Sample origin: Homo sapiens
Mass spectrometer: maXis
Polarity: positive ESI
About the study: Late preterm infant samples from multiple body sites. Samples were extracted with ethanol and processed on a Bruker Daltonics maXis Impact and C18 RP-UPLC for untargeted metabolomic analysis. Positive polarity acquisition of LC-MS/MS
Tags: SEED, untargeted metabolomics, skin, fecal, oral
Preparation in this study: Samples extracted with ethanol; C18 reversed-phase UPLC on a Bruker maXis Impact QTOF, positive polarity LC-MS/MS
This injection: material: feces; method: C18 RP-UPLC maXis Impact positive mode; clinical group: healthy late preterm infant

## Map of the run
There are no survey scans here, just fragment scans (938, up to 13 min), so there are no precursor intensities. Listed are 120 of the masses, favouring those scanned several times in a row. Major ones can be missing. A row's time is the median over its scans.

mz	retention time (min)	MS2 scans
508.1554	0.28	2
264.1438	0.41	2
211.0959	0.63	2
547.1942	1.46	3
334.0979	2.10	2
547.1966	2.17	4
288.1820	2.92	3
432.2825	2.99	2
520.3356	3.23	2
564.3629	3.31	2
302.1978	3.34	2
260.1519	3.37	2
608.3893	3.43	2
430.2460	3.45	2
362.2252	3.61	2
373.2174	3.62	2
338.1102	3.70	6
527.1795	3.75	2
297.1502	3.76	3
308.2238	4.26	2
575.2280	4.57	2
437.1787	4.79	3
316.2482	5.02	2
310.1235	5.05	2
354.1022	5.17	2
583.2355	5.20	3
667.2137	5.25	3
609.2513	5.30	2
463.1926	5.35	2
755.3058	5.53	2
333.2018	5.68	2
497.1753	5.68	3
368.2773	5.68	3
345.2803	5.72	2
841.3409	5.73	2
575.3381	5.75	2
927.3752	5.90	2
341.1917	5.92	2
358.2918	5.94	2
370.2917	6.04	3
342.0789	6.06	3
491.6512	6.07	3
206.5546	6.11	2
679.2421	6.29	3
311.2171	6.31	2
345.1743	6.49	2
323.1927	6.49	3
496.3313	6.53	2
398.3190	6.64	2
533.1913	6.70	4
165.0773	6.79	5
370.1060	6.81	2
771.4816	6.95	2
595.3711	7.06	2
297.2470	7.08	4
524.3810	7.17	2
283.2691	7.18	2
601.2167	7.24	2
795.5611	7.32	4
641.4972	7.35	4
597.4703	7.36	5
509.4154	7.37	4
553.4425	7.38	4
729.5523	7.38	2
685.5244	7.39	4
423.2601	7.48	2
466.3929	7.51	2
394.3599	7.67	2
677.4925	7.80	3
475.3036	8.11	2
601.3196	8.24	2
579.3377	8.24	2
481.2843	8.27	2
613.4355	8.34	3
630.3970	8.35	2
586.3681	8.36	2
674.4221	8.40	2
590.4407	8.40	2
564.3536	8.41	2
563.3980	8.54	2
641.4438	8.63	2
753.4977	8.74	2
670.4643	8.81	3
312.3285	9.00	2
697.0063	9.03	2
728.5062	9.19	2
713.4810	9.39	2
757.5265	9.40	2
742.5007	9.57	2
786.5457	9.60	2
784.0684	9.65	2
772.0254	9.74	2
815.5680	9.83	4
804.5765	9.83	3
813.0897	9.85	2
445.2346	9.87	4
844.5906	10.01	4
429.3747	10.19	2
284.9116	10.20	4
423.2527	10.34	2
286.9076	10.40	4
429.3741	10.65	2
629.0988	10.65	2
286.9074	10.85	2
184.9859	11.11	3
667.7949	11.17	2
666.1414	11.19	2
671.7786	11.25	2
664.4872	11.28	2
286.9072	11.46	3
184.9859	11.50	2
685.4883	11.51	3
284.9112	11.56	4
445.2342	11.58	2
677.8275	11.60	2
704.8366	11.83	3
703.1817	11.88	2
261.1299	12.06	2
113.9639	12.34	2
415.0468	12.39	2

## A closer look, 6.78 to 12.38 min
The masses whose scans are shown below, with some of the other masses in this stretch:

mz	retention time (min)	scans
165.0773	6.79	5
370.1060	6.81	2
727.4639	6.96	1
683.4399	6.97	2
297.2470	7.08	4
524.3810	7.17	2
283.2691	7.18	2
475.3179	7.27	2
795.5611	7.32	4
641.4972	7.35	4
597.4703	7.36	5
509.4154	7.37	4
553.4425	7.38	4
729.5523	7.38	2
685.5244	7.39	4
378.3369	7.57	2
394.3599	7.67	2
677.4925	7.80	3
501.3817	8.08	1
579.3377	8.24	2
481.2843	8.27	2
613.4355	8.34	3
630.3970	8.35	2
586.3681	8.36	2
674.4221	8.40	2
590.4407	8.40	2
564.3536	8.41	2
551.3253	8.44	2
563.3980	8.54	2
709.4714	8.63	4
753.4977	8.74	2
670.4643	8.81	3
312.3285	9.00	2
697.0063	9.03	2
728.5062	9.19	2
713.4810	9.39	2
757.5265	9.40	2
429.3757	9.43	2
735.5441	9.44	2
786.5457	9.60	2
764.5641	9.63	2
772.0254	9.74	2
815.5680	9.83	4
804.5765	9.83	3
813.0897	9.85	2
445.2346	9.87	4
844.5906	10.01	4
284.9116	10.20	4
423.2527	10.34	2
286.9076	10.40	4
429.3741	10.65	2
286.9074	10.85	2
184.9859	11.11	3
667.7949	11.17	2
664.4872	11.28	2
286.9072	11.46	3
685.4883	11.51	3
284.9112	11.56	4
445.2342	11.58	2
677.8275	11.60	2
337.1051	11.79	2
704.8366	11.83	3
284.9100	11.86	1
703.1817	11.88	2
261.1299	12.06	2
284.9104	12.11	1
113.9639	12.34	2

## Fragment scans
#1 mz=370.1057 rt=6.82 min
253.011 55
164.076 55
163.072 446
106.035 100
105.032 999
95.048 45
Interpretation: Ion formula probably C18H21KNO5+. Another ion of the same compound would help confirm this.

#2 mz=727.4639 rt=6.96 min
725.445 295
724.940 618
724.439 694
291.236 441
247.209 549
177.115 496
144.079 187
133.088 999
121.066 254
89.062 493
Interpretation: Ion formula probably C37H68NaO12+. Another ion of the same compound would help confirm this.

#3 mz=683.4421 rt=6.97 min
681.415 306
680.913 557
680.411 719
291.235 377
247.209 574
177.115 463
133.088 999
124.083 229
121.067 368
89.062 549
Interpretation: Ion formula probably C35H64NaO11+. A better scan would help confirm this.

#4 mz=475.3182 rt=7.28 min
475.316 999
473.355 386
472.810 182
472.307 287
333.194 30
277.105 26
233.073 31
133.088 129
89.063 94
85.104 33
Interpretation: Ion formula probably C27H43N2O5+. This spectrum alone may not be enough to confirm it.

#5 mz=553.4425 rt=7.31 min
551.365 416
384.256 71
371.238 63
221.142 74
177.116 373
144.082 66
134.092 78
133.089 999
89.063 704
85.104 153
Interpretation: Ion formula probably C28H61N2O8+. Another ion of the same compound would help confirm this.

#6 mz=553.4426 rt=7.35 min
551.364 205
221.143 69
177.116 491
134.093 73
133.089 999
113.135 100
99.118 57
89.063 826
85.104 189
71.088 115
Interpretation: Ion formula probably C28H61N2O8+. Another ion of the same compound would help confirm this.

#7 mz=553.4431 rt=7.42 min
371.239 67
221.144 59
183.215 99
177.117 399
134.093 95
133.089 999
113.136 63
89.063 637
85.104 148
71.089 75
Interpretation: Ion formula probably C28H61N2O8+. Another ion of the same compound would help confirm this.

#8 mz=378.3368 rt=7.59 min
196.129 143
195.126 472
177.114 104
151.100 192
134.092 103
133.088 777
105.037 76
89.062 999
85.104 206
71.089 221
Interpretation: Ion formula probably C22H45NNaO2+. Another ion of the same compound would help confirm this.

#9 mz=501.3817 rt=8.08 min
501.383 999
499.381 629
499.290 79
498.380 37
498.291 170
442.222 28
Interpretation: Ion formula probably C26H54NaO7+. Another ion of the same compound would help confirm this.

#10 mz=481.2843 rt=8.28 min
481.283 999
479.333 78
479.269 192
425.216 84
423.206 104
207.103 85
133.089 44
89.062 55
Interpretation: Ion formula probably C32H37N2O2+. A better scan would help confirm this.

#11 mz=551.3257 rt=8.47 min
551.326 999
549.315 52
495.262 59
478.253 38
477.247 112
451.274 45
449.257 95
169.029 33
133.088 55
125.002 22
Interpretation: Neutral losses: C4H8 to 495.262. Ion formula probably C33H44FN2O4+. A better scan would help confirm this.
Candidates for C33H43FN2O4 [M+H]+, with the chance of each:
  0.27 Cc1nc2c(cc(C3CCC(C)(C)CC3)n2C)c(-c2cc(F)c3c(c2C)CCCO3)c1C(OC(C)(C)C)C(=O)O
  0.73 other

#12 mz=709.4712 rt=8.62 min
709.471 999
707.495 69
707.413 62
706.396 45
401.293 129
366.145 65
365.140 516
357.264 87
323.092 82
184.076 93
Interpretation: Ion formula probably C37H71KN2O6P+. Another ion of the same compound would help confirm this.

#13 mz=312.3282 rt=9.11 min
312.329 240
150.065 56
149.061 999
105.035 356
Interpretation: Ion formula probably C20H42NO+. A better scan would help confirm this. Much of the strong signal is not assigned to this ion.

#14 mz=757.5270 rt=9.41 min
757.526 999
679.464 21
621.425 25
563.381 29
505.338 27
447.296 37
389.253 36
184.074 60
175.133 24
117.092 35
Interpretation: Ion formula probably C42H75N2NaO6P+. Another ion of the same compound would help confirm this.

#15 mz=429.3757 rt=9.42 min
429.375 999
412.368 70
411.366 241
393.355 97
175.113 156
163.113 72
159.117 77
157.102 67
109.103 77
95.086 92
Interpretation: Neutral losses: H2O to 411.366, 2 H2O to 393.355. Peaks explained: 411.366 C29H47O+, 393.355 C29H45+, 175.113 C12H15O+, 95.086 C7H11+. Tentatively CCC(CCC(C)C1CCC2C3C(=O)C=C4CC(O)CCC4(C)C3CCC12C)C(C)C or a related isomer (C29H48O2, [M+H]+). Likely class: Steroids and steroid derivatives.
Candidates for C29H48O2 [M+H]+, with the chance of each:
  0.35 CCC(CCC(C)C1CCC2C3C(=O)C=C4CC(O)CCC4(C)C3CCC12C)C(C)C
  0.07 CCC(CCC(C)C1CCC2C3C(C=O)=C4CC(O)CCC4(C)C3CCC12C)C(C)C
  0.05 Stigmastane-3,6-dione, CCC(CCC(C)C1CCC2C3CC(=O)C4CC(=O)CCC4(C)C3CCC12C)C(C)C
  0.53 other

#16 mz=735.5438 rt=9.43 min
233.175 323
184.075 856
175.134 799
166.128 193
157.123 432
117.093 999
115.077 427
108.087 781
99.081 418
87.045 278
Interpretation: Ion formula probably C42H76N2O6P+. A better scan would help confirm this.

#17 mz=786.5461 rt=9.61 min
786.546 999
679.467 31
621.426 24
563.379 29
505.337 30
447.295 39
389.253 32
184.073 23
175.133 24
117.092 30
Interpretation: Ion formula probably C44H78NNaO7P+. Another ion of the same compound would help confirm this.

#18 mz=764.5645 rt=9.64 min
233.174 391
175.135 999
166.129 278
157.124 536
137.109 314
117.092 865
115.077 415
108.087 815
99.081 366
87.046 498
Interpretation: Tentatively the lipid PC O-36:6 (C44H78NO7P, [M+H]+). A better scan would help confirm this.

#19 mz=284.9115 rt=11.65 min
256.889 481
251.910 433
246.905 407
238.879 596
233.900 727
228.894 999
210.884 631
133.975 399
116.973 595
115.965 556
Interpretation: Reads as inorganic or metal-containing ion.

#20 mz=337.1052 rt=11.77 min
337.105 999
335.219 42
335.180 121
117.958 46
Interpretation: Ion formula probably C27H13+. Possibly formed in the source.

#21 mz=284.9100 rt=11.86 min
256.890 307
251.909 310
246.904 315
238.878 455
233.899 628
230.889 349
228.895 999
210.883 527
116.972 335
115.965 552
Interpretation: Reads as inorganic or metal-containing ion.

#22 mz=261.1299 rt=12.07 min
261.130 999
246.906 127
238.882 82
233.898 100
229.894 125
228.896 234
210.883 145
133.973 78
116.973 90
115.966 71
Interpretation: Reads as inorganic or metal-containing ion. A better scan would help confirm this.

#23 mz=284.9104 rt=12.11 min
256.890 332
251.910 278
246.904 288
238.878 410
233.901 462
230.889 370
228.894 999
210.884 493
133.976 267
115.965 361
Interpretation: Reads as inorganic or metal-containing ion.

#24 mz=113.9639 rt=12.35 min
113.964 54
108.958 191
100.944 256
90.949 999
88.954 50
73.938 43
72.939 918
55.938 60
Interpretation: Reads as inorganic or metal-containing ion.

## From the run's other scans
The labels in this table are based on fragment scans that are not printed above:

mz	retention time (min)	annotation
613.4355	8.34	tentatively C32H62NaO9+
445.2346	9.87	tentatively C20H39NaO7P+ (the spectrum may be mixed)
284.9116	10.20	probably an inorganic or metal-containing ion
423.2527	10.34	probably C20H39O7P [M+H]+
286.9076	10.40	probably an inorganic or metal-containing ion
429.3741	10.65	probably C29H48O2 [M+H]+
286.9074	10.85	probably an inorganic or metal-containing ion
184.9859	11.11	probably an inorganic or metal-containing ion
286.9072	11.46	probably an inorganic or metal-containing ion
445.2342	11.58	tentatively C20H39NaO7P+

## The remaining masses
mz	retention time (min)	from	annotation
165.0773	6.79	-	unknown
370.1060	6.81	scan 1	tentatively C18H21KNO5+
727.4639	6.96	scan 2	tentatively C37H68NaO12+, in a PEG-type series, so probably a contaminant
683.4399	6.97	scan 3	tentatively C35H64NaO11+, in a PEG-type series, so probably a contaminant
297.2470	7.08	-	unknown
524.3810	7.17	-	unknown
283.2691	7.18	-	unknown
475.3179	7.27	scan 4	tentatively C27H43N2O5+
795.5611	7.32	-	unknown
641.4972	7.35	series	probably an ethoxylated polymer, one of a series 44.026 Da apart in neutral mass
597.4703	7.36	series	probably an ethoxylated polymer, one of a series 44.026 Da apart in neutral mass
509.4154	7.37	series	probably an ethoxylated polymer, one of a series 44.026 Da apart in neutral mass
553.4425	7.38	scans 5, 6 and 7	tentatively C28H61N2O8+
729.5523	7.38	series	probably an ethoxylated polymer, one of a series 44.026 Da apart in neutral mass
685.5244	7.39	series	probably an ethoxylated polymer, one of a series 44.026 Da apart in neutral mass
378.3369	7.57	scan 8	tentatively C22H45NNaO2+
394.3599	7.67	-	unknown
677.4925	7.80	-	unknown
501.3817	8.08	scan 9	tentatively C26H54NaO7+
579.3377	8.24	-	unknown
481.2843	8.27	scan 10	tentatively C32H37N2O2+
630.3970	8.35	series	probably an ethoxylated polymer, one of a series 44.026 Da apart in neutral mass
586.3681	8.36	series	probably an ethoxylated polymer, one of a series 44.026 Da apart in neutral mass
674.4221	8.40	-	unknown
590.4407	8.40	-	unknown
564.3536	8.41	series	probably an ethoxylated polymer, one of a series 44.026 Da apart in neutral mass
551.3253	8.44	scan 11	tentatively C33H44FN2O4+
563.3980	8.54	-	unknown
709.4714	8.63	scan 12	tentatively C37H71KN2O6P+
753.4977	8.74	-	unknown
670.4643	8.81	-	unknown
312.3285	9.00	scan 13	tentatively C20H42NO+ (the spectrum may be mixed)
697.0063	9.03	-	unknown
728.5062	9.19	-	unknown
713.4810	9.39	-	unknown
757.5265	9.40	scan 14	tentatively C42H75N2NaO6P+
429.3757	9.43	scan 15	tentatively CCC(CCC(C)C1CCC2C3C(=O)C=C4CC(O)CCC4(C)C3CCC12C)C(C)C or an isomer, C29H48O2 [M+H]+
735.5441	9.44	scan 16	tentatively C42H76N2O6P+
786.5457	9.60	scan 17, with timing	probably [M+Na]+ of the molecule that gives 764.5641 (tentatively PC O-36:6)
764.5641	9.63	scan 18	tentatively PC O-36:6, C44H78NO7P [M+H]+
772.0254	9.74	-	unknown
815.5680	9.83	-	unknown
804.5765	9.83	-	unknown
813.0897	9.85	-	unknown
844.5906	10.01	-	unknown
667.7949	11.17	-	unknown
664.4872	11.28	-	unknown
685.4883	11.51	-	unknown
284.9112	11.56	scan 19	probably an inorganic or metal-containing ion
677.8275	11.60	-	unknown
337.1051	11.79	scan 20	tentatively C27H13+
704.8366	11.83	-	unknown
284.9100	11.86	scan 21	probably an inorganic or metal-containing ion
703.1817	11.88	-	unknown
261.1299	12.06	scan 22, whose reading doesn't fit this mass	unknown
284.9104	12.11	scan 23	probably an inorganic or metal-containing ion
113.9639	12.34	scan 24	probably an inorganic or metal-containing ion

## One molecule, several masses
- At 9.63 min, 2 masses probably come from one molecule, tentatively PC O-36:6 (C44H78NO7P): 764.5641 [M+H]+ and 786.5457 [M+Na]+.